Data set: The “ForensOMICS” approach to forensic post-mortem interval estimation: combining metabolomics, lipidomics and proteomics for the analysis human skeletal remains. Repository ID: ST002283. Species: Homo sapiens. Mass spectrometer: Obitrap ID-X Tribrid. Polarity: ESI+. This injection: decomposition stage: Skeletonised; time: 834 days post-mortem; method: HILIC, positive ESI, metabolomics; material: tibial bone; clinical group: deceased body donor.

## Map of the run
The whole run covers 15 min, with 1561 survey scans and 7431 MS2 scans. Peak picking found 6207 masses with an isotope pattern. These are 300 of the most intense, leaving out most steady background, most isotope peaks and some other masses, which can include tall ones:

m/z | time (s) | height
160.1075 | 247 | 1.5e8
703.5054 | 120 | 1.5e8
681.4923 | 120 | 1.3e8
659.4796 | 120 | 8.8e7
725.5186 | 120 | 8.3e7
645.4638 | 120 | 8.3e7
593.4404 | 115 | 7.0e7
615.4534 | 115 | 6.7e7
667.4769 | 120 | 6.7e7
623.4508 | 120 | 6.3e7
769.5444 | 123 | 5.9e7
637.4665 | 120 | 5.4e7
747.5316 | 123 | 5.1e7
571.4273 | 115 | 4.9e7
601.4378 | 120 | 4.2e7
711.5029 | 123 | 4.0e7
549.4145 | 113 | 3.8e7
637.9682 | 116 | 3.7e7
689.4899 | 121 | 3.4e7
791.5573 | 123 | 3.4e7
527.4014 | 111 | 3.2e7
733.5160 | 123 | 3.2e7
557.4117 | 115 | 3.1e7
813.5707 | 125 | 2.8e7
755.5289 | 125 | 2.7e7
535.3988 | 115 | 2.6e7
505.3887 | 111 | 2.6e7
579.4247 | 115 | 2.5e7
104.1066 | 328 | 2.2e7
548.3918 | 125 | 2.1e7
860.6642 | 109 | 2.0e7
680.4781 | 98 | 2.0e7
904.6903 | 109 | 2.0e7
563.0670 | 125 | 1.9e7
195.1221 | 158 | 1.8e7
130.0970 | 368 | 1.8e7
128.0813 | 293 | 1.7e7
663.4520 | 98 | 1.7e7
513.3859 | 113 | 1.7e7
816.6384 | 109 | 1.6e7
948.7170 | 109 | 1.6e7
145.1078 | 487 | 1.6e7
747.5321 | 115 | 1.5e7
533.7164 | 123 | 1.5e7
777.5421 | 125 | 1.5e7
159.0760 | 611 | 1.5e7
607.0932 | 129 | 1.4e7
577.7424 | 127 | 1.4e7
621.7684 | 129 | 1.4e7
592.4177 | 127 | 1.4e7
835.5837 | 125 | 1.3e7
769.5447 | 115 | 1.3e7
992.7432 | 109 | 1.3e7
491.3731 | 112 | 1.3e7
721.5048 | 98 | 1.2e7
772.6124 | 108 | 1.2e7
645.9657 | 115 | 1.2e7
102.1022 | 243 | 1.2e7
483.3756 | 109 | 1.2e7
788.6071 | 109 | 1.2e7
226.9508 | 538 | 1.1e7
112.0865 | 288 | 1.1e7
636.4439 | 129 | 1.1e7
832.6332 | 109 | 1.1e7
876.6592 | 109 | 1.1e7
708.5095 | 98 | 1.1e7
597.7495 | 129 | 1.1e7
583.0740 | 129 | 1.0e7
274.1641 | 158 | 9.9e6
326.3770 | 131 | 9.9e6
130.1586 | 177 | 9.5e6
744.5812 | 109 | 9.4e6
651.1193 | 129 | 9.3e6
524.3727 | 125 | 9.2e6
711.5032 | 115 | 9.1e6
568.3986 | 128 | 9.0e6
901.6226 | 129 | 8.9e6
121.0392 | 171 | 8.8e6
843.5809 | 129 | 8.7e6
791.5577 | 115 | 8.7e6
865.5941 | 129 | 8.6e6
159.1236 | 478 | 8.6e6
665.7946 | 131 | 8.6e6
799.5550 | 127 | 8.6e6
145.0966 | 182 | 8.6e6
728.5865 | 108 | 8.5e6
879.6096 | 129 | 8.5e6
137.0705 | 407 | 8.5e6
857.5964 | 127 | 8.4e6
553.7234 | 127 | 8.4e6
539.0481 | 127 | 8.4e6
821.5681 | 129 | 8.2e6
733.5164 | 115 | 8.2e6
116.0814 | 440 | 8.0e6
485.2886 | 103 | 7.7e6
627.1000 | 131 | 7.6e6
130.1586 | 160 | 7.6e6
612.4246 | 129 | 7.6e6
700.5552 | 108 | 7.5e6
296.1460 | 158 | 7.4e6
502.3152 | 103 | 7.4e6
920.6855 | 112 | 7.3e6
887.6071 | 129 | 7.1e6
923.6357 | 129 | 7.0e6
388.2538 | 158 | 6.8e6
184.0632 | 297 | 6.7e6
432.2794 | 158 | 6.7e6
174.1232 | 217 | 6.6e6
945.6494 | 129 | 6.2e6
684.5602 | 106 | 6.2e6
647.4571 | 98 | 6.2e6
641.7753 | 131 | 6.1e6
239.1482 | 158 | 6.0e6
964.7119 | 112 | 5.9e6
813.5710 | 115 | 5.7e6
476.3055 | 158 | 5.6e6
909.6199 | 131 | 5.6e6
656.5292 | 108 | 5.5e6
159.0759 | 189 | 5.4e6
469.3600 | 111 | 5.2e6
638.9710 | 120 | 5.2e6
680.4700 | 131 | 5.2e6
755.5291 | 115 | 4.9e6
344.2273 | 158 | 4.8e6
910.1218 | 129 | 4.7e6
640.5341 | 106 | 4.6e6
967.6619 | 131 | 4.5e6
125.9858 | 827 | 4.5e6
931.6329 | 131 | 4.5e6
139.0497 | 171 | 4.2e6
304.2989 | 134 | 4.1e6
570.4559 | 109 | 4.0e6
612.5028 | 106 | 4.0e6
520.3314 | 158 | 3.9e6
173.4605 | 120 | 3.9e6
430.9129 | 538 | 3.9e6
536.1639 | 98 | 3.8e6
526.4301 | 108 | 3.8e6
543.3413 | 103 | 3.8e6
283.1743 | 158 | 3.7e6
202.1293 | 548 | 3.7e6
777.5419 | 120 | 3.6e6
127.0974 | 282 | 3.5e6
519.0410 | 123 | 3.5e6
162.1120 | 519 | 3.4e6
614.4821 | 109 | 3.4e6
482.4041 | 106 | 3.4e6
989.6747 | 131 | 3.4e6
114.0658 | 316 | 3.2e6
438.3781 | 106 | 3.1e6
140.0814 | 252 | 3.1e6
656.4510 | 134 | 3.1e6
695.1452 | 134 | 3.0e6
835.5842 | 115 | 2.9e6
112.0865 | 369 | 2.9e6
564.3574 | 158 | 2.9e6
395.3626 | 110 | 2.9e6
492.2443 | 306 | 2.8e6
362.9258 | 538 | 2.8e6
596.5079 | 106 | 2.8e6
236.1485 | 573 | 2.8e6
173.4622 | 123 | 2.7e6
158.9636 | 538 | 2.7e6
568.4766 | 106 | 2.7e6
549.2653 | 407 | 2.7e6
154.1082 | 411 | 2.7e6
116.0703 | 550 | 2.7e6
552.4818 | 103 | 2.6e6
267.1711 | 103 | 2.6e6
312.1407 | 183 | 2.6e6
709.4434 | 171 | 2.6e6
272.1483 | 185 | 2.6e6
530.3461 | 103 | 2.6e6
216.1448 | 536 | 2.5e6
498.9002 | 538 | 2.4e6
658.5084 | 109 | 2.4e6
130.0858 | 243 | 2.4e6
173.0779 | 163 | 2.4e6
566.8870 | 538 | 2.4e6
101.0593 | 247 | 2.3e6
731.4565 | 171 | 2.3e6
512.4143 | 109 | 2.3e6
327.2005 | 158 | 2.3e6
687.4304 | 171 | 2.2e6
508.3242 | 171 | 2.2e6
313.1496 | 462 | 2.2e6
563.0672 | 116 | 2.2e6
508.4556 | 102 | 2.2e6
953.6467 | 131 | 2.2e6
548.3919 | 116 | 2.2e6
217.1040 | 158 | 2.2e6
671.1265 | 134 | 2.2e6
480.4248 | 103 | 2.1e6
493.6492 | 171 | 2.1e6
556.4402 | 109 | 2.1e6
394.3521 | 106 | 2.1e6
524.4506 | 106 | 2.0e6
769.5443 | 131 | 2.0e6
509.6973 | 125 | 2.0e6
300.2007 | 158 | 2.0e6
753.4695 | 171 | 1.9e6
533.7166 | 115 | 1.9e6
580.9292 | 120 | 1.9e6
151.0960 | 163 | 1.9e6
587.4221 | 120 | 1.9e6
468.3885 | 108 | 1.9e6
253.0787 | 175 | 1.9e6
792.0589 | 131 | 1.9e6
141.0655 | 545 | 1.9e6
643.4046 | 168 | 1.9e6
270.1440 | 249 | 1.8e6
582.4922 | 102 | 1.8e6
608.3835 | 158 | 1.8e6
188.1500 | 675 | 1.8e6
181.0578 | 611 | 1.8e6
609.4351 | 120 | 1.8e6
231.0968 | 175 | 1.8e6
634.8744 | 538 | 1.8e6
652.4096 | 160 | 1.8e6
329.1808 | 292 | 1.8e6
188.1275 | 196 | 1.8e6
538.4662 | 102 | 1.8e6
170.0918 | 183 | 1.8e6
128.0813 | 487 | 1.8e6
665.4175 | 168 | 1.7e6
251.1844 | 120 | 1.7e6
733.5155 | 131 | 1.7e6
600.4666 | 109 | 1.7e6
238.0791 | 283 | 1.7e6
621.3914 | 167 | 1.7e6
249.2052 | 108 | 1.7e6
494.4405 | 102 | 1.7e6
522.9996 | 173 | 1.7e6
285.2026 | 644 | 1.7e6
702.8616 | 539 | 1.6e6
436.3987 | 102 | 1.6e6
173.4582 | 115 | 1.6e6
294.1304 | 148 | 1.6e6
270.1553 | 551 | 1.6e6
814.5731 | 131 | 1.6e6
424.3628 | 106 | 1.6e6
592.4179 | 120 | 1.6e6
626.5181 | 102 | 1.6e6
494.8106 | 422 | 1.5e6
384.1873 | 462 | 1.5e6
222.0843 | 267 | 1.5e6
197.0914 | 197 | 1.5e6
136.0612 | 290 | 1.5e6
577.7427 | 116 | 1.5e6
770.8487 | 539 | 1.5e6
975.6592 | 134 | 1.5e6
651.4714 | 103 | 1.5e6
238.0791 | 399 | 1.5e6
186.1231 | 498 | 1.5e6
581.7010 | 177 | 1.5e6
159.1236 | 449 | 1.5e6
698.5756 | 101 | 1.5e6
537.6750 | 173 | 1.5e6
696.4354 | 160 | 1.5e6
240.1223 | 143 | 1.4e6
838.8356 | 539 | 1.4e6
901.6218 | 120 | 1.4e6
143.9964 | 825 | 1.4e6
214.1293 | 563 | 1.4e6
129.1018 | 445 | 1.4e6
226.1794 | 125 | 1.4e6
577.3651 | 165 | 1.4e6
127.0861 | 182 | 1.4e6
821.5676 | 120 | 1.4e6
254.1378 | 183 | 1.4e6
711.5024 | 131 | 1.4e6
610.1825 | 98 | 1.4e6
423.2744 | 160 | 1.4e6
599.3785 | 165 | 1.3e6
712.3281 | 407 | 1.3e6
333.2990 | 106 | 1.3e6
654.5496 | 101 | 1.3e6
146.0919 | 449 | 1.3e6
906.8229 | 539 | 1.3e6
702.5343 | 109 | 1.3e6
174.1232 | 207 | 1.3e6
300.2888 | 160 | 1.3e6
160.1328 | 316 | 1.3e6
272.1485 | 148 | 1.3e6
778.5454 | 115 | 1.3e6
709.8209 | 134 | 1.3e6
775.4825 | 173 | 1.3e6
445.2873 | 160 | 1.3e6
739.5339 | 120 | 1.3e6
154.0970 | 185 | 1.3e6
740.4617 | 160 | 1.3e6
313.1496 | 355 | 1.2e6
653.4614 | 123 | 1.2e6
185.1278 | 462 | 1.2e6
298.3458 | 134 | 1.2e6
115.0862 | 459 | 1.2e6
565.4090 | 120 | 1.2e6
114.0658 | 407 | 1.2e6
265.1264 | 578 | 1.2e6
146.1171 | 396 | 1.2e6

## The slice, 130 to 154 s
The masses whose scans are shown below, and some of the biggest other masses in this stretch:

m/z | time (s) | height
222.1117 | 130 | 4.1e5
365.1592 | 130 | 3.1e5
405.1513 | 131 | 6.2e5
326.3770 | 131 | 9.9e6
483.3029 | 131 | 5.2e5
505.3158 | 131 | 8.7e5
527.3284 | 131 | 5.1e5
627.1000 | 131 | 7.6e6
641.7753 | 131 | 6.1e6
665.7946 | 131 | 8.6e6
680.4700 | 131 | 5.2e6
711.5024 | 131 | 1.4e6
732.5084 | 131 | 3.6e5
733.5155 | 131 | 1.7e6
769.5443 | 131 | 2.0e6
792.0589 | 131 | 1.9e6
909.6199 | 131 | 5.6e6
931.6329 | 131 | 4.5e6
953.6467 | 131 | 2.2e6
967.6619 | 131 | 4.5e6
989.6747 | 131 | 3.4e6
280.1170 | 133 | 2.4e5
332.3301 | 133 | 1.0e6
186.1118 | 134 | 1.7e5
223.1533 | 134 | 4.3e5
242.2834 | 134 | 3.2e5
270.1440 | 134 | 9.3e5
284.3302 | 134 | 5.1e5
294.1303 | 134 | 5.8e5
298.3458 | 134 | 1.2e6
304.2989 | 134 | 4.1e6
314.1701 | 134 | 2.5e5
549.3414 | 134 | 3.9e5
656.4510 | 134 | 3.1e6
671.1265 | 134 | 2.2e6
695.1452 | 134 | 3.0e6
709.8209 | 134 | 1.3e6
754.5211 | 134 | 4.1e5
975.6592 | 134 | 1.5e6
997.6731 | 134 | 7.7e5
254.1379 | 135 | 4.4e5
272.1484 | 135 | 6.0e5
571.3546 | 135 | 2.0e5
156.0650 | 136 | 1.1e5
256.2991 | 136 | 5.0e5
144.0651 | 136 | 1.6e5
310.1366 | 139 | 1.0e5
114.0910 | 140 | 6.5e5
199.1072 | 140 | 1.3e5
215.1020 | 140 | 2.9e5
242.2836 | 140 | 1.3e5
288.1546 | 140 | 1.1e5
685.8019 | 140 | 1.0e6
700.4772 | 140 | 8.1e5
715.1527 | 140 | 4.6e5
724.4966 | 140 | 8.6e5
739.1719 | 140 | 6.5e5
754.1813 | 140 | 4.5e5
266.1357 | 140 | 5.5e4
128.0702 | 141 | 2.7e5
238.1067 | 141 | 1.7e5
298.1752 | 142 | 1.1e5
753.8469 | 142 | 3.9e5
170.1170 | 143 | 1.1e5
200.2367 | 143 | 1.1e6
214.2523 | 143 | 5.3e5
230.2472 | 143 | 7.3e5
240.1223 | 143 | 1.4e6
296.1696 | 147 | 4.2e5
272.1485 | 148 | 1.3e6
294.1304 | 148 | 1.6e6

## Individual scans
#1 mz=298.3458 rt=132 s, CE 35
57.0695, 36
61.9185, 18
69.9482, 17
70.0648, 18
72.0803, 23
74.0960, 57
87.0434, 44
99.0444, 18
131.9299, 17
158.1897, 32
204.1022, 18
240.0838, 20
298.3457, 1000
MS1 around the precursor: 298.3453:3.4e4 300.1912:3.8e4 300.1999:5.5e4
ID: Ion formula C20H44N+; adduct and structure open.

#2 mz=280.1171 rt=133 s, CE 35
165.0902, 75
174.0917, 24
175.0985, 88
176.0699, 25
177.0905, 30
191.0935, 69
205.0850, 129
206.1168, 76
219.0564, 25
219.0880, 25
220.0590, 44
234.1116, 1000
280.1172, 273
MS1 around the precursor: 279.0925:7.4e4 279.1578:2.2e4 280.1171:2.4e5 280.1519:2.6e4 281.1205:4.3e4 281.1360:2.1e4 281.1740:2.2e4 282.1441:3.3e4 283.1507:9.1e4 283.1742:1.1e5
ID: Likely formula C14H17NO5 ([M+H]+, ion C14H18NO5+).
Assigned peaks:
165.0902 C10H13O2+
205.0850 C12H13O3+ (C2H5NO2 lost)
206.1168 C12H16NO2+ (C2H2O3 lost)
220.0590 C11H10NO4+ (C3H8O lost)
234.1116 C13H16NO3+ (CH2O2 lost)
280.1172 C14H18NO5+ precursor
Ranked candidates for C14H17NO5 [M+H]+:
COc1cc2c(cc1OC)CC(=O)N(CC(=O)O)CC2 (in silico), p=0.10
COc1cc2c(cc1OC)C1(O)COCC(=O)N1CC2, p=0.04
not listed, p=0.86

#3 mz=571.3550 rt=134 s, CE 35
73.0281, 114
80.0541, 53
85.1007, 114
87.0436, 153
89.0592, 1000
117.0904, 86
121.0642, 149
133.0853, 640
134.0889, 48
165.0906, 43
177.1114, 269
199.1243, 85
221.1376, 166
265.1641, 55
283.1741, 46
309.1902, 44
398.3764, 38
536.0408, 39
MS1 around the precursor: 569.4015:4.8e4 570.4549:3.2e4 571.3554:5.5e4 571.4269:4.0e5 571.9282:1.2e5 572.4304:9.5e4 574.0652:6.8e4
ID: Candidate ion formulas, none certain: C27H52N2NaO9+, score 0.11. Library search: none. The spectrum may be mixed.

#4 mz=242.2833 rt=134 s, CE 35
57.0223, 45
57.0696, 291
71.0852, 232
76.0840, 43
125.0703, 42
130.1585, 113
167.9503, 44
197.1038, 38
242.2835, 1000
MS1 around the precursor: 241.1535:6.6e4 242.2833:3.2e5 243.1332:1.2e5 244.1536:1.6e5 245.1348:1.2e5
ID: Ion formula C16H36N+; adduct and structure open.
Assigned peaks:
57.0696 C4H9+
71.0852 C5H11+
130.1585 C8H20N+
242.2835 C16H36N+ precursor

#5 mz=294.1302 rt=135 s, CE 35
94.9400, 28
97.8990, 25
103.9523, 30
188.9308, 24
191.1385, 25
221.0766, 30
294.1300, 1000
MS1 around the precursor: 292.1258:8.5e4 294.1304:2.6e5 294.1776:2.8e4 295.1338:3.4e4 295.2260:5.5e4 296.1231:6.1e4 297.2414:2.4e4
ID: Ion formula probably C13H21NNaO5+. A better scan would help confirm this.

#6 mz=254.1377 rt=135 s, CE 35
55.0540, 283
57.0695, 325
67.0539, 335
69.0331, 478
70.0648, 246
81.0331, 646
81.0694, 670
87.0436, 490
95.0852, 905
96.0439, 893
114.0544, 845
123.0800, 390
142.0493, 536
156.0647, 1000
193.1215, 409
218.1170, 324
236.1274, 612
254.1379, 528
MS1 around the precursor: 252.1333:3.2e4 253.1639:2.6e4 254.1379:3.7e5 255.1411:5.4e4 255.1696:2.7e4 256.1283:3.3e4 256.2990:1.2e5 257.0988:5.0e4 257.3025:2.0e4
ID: Ion formula C13H20NO4+; adduct and structure open.
Assigned peaks:
55.0540 C4H7+
57.0695 C4H9+
67.0539 C5H7+
69.0331 C4H5O+
70.0648 C4H8N+
81.0331 C5H5O+
81.0694 C6H9+
87.0436 C4H7O2+
95.0852 C7H11+
96.0439 C5H6NO+
114.0544 C5H8NO2+
123.0800 C8H11O+
142.0493 C6H8NO3+
156.0647 C7H10NO3+ (C6H10O lost)
193.1215 C12H17O2+ (CH3NO2 lost)
218.1170 C13H16NO2+ (2 H2O lost)
236.1274 C13H18NO3+ (H2O lost)
254.1379 C13H20NO4+ precursor

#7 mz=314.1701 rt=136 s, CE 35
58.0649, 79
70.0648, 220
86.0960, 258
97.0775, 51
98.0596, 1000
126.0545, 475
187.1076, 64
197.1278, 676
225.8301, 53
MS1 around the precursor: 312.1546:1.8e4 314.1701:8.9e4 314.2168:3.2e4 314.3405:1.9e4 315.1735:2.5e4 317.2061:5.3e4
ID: Likely formula C14H23N3O5 ([M+H]+, ion C14H24N3O5+).
Assigned peaks:
58.0649 C3H8N+
70.0648 C4H8N+
86.0960 C5H12N+
98.0596 C5H8NO+
126.0545 C6H8NO2+
187.1076 C8H15N2O3+
197.1278 C10H17N2O2+

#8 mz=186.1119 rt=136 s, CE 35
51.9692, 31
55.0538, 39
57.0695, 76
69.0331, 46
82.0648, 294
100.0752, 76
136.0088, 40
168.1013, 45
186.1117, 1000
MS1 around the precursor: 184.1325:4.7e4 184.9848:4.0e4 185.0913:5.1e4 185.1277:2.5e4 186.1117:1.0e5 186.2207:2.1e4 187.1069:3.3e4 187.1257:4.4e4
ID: Ion formula C9H16NO3+; adduct and structure open.
Assigned peaks:
55.0538 C4H7+
57.0695 C4H9+
69.0331 C4H5O+
82.0648 C5H8N+
100.0752 C5H10NO+ (C4H6O2 lost)
168.1013 C9H14NO2+ (H2O lost)
186.1117 C9H16NO3+ precursor

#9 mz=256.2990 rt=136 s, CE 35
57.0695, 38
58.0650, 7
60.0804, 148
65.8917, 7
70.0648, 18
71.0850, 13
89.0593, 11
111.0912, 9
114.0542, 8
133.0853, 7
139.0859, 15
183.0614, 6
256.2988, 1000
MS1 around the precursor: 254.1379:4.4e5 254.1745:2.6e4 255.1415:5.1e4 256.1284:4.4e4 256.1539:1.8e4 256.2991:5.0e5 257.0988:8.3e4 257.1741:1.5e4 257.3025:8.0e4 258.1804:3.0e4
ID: Trimethyltetradecylammonium, CCCCCCCCCCCCCC[N+](C)(C)C or a close isomer (C17H38N, [M]+). Class: Organonitrogen compounds.
Assigned peaks:
57.0695 C4H9+
58.0650 C3H8N+
60.0804 C3H10N+
71.0850 C5H11+
256.2988 C17H38N+ precursor

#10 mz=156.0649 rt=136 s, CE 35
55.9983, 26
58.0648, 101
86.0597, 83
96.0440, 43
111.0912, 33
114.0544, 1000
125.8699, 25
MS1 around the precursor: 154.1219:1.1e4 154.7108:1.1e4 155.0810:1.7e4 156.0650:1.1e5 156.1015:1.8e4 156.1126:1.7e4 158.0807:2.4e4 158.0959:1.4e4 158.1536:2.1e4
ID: Elutes with scan 6, whose fragments include this mass, so it may be a piece broken off in the ion source. Going by this scan only: Ion formula C7H10NO3+; adduct and structure open.
Assigned peaks:
58.0648 C3H8N+ (C4H2O3 lost)
86.0597 C4H8NO+ (C3H2O2 lost)
96.0440 C5H6NO+ (C2H4O2 lost)
114.0544 C5H8NO2+ (C2H2O lost)

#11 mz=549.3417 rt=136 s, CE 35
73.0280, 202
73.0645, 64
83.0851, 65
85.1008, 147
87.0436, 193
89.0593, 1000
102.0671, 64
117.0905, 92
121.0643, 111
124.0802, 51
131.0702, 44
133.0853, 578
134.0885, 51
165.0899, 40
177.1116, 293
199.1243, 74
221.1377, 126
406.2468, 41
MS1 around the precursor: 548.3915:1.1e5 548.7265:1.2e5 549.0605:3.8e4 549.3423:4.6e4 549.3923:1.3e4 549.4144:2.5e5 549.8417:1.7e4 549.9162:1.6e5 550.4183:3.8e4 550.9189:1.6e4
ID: Candidate ion formulas, none certain: C31H49O8+, score 0.19. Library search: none. The spectrum may be mixed.

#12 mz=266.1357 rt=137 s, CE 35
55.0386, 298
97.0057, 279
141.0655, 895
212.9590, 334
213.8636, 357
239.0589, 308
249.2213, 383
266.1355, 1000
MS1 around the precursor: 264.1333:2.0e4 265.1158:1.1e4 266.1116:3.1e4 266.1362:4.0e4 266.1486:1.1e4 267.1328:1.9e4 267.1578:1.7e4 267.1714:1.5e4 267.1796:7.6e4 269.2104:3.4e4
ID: Ion formula C12H21NNaO4+; adduct and structure open. Another ion of the same compound would help confirm this. The spectrum may be mixed.

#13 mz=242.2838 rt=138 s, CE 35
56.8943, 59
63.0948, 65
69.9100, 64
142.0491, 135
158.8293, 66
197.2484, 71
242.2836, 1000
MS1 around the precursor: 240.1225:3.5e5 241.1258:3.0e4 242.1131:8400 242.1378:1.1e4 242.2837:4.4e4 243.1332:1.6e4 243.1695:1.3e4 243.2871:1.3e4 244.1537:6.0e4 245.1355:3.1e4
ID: Ion formula C16H36N+; adduct and structure open. A better scan would help confirm this.

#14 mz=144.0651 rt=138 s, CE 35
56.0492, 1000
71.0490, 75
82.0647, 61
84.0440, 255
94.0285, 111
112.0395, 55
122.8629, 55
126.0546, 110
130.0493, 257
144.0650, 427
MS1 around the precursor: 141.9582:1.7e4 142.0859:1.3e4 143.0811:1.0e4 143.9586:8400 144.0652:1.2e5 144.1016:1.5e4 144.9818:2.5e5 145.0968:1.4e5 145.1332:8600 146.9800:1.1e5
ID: Ion formula C6H10NO3+; adduct and structure open.
Assigned peaks:
56.0492 C3H6N+ (C3H4O3 lost)
71.0490 C4H7O+ (C2H3NO2 lost)
82.0647 C5H8N+ (CH2O3 lost)
84.0440 C4H6NO+ (C2H4O2 lost)
94.0285 C5H4NO+
112.0395 C5H6NO2+ (CH4O lost)
126.0546 C6H8NO2+ (H2O lost)
130.0493 C5H8NO3+ (CH2 lost)
144.0650 C6H10NO3+ precursor

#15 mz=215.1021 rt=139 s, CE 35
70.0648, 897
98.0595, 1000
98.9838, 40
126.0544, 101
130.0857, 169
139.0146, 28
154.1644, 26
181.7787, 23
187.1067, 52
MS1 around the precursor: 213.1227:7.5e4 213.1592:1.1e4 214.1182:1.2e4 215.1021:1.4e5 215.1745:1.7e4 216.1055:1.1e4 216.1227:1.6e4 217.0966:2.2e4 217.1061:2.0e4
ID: Likely formula C9H14N2O4 ([M+H]+, ion C9H15N2O4+).
Assigned peaks:
70.0648 C4H8N+
98.0595 C5H8NO+
126.0544 C6H8NO2+ (C3H7NO2 lost)
130.0857 C6H12NO2+ (C3H3NO2 lost)
187.1067 C8H15N2O3+ (CO lost)
Ranked candidates for C9H14N2O4 [M+H]+:
CC(NC(=O)C1CCCN1C=O)C(=O)O (in silico), p=0.19
not listed, p=0.81

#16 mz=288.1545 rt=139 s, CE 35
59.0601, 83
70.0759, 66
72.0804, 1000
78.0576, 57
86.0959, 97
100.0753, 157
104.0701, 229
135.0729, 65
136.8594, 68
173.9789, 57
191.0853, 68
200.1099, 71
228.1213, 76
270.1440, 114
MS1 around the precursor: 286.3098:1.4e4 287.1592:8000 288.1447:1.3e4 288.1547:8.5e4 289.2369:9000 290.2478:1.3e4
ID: Likely formula C12H21N3O5 ([M+H]+, ion C12H22N3O5+). Class: Carboxylic acids and derivatives.
Assigned peaks:
59.0601 C2H7N2+
72.0804 C4H10N+
86.0959 C5H12N+
100.0753 C5H10NO+
104.0701 C4H10NO2+
228.1213 C11H18NO4+ (CH4N2O lost)
270.1440 C12H20N3O4+ (H2O lost)

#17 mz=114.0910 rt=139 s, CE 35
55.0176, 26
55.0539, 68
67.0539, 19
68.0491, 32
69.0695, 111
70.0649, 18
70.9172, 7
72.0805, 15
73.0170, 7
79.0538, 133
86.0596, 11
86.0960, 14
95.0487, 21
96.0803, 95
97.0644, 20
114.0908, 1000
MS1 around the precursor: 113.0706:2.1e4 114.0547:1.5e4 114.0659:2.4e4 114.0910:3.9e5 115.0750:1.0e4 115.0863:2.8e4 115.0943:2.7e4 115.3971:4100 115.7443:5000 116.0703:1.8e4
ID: Ion formula C6H12NO+; adduct and structure open.
Assigned peaks:
55.0176 C3H3O+ (C3H9N lost)
55.0539 C4H7+ (C2H5NO lost)
67.0539 C5H7+ (CH5NO lost)
68.0491 C4H6N+ (C2H6O lost)
69.0695 C5H9+ (CH3NO lost)
70.0649 C4H8N+ (C2H4O lost)
72.0805 C4H10N+ (C2H2O lost)
79.0538 C6H7+ (H2O + NH3 lost)
86.0596 C4H8NO+ (C2H4 lost)
86.0960 C5H12N+ (CO lost)
96.0803 C6H10N+ (H2O lost)
97.0644 C6H9O+ (NH3 lost)
114.0908 C6H12NO+ precursor

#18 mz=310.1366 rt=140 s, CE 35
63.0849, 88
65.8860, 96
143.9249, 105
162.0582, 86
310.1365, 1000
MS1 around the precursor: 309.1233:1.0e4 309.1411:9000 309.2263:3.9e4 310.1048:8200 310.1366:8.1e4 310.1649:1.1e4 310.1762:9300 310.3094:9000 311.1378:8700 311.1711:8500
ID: Elutes with scan 16, and together they fit one molecule, C12H21N3O5, as [M+H]+ there and [M+Na]+ here. So this ion is probably C12H21N3NaO5+.

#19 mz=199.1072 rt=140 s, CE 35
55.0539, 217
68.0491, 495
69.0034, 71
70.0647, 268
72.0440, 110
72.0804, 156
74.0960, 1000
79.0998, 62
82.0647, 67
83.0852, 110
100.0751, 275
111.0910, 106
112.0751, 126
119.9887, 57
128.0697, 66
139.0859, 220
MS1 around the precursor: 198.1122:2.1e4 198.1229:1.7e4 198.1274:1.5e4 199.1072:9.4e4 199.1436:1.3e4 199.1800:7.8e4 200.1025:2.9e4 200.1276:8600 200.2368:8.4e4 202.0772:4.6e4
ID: Ion formula C9H15N2O3+; adduct and structure open.
Assigned peaks:
55.0539 C4H7+
68.0491 C4H6N+
70.0647 C4H8N+
72.0440 C3H6NO+
72.0804 C4H10N+
74.0960 C4H12N+
82.0647 C5H8N+
83.0852 C6H11+
100.0751 C5H10NO+ (C4H5NO2 lost)
111.0910 C6H11N2+ (C3H4O3 lost)
112.0751 C6H10NO+ (C3H5NO2 lost)
128.0697 C6H10NO2+ (C3H5NO lost)
139.0859 C7H11N2O+ (C2H4O2 lost)

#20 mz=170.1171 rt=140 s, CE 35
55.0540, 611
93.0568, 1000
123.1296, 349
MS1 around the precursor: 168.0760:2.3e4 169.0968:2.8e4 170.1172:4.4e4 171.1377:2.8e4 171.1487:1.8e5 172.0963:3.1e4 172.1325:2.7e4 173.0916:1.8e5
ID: Likely formula C9H15NO2 ([M+H]+, ion C9H16NO2+).
Assigned peaks:
55.0540 C4H7+
93.0568 C6H7N+•

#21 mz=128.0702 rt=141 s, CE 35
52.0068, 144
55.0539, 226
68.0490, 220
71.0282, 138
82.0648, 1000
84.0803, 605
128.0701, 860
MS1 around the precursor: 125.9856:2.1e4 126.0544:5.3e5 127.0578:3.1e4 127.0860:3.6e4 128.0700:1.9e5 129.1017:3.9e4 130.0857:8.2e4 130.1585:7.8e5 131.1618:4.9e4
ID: Ion formula C6H10NO2+; adduct and structure open. May be an in-source fragment.
Assigned peaks:
55.0539 C4H7+ (C2H3NO2 lost)
68.0490 C4H6N+ (C2H4O2 lost)
82.0648 C5H8N+ (CH2O2 lost)
84.0803 C5H10N+ (CO2 lost)
128.0701 C6H10NO2+ precursor

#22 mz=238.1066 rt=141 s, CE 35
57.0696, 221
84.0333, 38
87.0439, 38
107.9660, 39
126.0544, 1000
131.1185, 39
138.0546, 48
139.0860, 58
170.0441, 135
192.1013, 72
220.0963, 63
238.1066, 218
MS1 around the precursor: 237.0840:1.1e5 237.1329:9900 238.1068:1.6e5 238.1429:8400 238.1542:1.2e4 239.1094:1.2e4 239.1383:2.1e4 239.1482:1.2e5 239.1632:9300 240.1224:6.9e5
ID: Likely formula C12H15NO4 ([M+H]+, ion C12H16NO4+).
Assigned peaks:
57.0696 C4H9+
126.0544 C6H8NO2+
138.0546 C7H8NO2+
170.0441 C7H8NO4+ (C5H8 lost)
192.1013 C11H14NO2+ (CH2O2 lost)
220.0963 C12H14NO3+ (H2O lost)
238.1066 C12H16NO4+ precursor
Ranked candidates for C12H15NO4 [M+H]+:
CC1=CC(=O)C2(OC2C(=O)CC(C)C)C(=O)N1, p=0.41
Fruit rot toxin A, CCC(C)C(=O)C1OC12C(=O)C=C(C)N=C2O, p=0.14
Isoflavipucine, Cc1cc2c(c(O)n1)OC(C(=O)CC(C)C)O2, p=0.08
not listed, p=0.37

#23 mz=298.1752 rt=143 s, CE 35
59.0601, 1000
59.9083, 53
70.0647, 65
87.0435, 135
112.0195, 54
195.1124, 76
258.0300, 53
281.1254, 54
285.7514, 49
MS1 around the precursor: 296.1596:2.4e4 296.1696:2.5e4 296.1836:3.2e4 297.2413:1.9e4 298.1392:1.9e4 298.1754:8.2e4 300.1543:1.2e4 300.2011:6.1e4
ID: Ion formula probably C14H24N3O4+.
Assigned peaks:
59.0601 C2H7N2+
70.0647 C4H8N+
87.0435 C4H7O2+
195.1124 C10H15N2O2+

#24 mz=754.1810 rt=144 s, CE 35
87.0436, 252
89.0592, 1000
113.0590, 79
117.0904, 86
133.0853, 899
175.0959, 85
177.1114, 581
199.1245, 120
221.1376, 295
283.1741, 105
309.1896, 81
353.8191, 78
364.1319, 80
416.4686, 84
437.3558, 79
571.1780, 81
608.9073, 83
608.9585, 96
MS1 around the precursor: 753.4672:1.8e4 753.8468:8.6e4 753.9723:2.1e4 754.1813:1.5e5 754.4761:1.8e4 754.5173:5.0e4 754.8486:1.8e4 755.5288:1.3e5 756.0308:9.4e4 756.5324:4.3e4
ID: Candidate ion formulas, none certain: C32H36NO20+, score 0.46. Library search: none. The spectrum may be mixed.

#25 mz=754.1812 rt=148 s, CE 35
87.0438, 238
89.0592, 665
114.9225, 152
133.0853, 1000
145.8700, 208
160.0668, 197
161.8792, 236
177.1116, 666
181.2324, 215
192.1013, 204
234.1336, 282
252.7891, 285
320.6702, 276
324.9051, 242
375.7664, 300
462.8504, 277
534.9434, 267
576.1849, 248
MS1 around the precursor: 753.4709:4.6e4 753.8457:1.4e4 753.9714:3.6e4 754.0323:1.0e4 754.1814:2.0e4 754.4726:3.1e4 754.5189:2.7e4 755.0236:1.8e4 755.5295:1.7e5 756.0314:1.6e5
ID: No formula scored well. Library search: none. The spectrum may be mixed.

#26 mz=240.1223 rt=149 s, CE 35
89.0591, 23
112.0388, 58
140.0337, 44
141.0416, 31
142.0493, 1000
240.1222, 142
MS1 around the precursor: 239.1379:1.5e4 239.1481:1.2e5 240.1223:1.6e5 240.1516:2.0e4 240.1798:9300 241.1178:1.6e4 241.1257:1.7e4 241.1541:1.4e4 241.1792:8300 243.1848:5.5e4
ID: Tentatively Dihydroisoflavipucine, Cc1cc2c(c(=O)[nH]1)OC(C(O)CC(C)C)O2 (C12H17NO4, [M+H]+).
Assigned peaks:
112.0388 C5H6NO2+
140.0337 C6H6NO3+
142.0493 C6H8NO3+ (C6H10O lost)
240.1222 C12H18NO4+ precursor
Ranked candidates for C12H17NO4 [M+H]+:
Dihydroisoflavipucine, Cc1cc2c(c(=O)[nH]1)OC(C(O)CC(C)C)O2, p=0.63
not listed, p=0.37

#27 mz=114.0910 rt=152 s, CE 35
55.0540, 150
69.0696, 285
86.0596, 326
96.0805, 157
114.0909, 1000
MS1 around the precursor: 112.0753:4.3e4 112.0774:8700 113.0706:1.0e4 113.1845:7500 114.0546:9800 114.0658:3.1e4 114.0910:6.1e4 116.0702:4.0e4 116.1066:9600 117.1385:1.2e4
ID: Likely formula C6H11NO ([M+H]+, ion C6H12NO+).
Assigned peaks:
55.0540 C4H7+ (C2H5NO lost)
69.0696 C5H9+ (CH3NO lost)
86.0596 C4H8NO+ (C2H4 lost)
96.0805 C6H10N+ (H2O lost)
114.0909 C6H12NO+ precursor
Ranked candidates for C6H11NO [M+H]+:
Caprolactam, OC1=NCCCCC1, p=0.26
3-propyl-2,5-dihydro-1,2-oxazole, CCCC1=CCON1, p=0.03
not listed, p=0.71

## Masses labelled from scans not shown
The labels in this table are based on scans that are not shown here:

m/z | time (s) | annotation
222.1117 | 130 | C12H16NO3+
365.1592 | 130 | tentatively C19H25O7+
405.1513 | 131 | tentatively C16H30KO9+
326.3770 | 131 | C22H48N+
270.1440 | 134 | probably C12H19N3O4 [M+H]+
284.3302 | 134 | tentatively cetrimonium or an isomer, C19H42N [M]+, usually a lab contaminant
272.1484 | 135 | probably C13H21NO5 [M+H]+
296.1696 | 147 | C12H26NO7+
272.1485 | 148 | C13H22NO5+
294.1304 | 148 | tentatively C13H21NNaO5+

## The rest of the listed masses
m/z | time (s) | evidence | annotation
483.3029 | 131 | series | likely a PEG-type polymer or detergent, one of a series 44.026 Da apart in neutral mass
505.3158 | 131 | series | likely a PEG-type polymer or detergent, one of a series 44.026 Da apart in neutral mass
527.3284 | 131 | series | likely a PEG-type polymer or detergent, one of a series 44.026 Da apart in neutral mass
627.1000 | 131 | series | likely a PEG-type polymer or detergent, one of a series 44.026 Da apart in neutral mass
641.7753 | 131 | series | likely a PEG-type polymer or detergent, one of a series 44.026 Da apart in neutral mass
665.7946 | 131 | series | likely a PEG-type polymer or detergent, one of a series 44.026 Da apart in neutral mass
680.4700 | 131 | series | likely a PEG-type polymer or detergent, one of a series 44.026 Da apart in neutral mass
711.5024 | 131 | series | likely a PEG-type polymer or detergent, one of a series 44.026 Da apart in neutral mass
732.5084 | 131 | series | likely a PEG-type polymer or detergent, one of a series 44.026 Da apart in neutral mass
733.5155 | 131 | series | likely a PEG-type polymer or detergent, one of a series 44.026 Da apart in neutral mass
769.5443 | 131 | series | likely a PEG-type polymer or detergent, one of a series 44.026 Da apart in neutral mass
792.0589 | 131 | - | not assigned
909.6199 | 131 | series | likely a PEG-type polymer or detergent, one of a series 44.026 Da apart in neutral mass
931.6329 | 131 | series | likely a PEG-type polymer or detergent, one of a series 44.026 Da apart in neutral mass
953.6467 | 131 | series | likely a PEG-type polymer or detergent, one of a series 44.026 Da apart in neutral mass
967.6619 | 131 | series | likely a PEG-type polymer or detergent, one of a series 44.026 Da apart in neutral mass
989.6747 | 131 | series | likely a PEG-type polymer or detergent, one of a series 44.026 Da apart in neutral mass
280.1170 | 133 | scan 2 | probably C14H17NO5 [M+H]+
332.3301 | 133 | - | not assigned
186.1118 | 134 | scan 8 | C9H16NO3+
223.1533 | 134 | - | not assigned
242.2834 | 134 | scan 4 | C16H36N+
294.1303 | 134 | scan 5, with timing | probably [M+Na]+ of the molecule that gives 272.1484 (C13H21NO5)
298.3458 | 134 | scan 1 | probably C20H44N+
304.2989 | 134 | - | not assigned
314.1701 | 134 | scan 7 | probably C14H23N3O5 [M+H]+
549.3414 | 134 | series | likely a PEG-type polymer or detergent, one of a series 44.026 Da apart in neutral mass
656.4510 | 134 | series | likely a PEG-type polymer or detergent, one of a series 44.026 Da apart in neutral mass
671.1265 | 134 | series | likely a PEG-type polymer or detergent, one of a series 44.026 Da apart in neutral mass
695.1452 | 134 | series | likely a PEG-type polymer or detergent, one of a series 44.026 Da apart in neutral mass
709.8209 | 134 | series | likely a PEG-type polymer or detergent, one of a series 44.026 Da apart in neutral mass
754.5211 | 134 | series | likely a PEG-type polymer or detergent, one of a series 44.026 Da apart in neutral mass
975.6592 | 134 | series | likely a PEG-type polymer or detergent, one of a series 44.026 Da apart in neutral mass
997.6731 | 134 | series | likely a PEG-type polymer or detergent, one of a series 44.026 Da apart in neutral mass
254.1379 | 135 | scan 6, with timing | probably [M+H-H2O]+ of the molecule that gives 272.1484 (C13H21NO5)
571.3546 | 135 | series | likely a PEG-type polymer or detergent, one of a series 44.026 Da apart in neutral mass
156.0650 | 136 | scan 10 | C7H10NO3+
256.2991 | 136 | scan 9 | Trimethyltetradecylammonium or an isomer, C17H38N [M]+, usually a lab contaminant
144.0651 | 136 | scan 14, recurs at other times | C6H10NO3+ (perhaps background, or a peak's tail)
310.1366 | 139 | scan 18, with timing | probably [M+Na]+ of the molecule that gives 288.1546 (C12H21N3O5)
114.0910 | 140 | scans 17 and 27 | probably C6H11NO [M+H]+
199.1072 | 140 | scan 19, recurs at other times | C9H15N2O3+ (perhaps background, or a peak's tail)
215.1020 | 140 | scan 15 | probably C9H14N2O4 [M+H]+
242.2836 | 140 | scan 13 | probably C16H36N+
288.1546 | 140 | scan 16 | probably C12H21N3O5 [M+H]+
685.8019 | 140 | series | likely a PEG-type polymer or detergent, one of a series 44.026 Da apart in neutral mass
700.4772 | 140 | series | likely a PEG-type polymer or detergent, one of a series 44.026 Da apart in neutral mass
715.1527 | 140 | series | likely a PEG-type polymer or detergent, one of a series 44.026 Da apart in neutral mass
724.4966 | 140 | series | likely a PEG-type polymer or detergent, one of a series 44.026 Da apart in neutral mass
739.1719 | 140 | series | likely a PEG-type polymer or detergent, one of a series 44.026 Da apart in neutral mass
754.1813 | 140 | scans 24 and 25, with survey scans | probably an isotope peak of 753.8469
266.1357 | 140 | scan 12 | probably C12H21NNaO4+ (the spectrum may be mixed)
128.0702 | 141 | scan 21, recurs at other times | C6H10NO2+ (perhaps background, or a peak's tail)
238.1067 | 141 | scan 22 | probably C12H15NO4 [M+H]+
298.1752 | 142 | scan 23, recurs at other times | tentatively C14H24N3O4+ (perhaps background, or a peak's tail)
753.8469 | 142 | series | likely a PEG-type polymer or detergent, one of a series 44.026 Da apart in neutral mass
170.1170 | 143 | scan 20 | probably C9H15NO2 [M+H]+
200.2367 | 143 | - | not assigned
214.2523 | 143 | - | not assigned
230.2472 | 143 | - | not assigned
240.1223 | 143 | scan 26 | tentatively Dihydroisoflavipucine, C12H17NO4 [M+H]+

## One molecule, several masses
- At 135 s, 3 masses probably come from one molecule, C13H21NO5: 272.1484 [M+H]+, 294.1303 [M+Na]+ and 254.1379 [M+H-H2O]+.
- At 140 s, 2 masses probably come from one molecule, C12H21N3O5: 288.1546 [M+H]+ and 310.1366 [M+Na]+.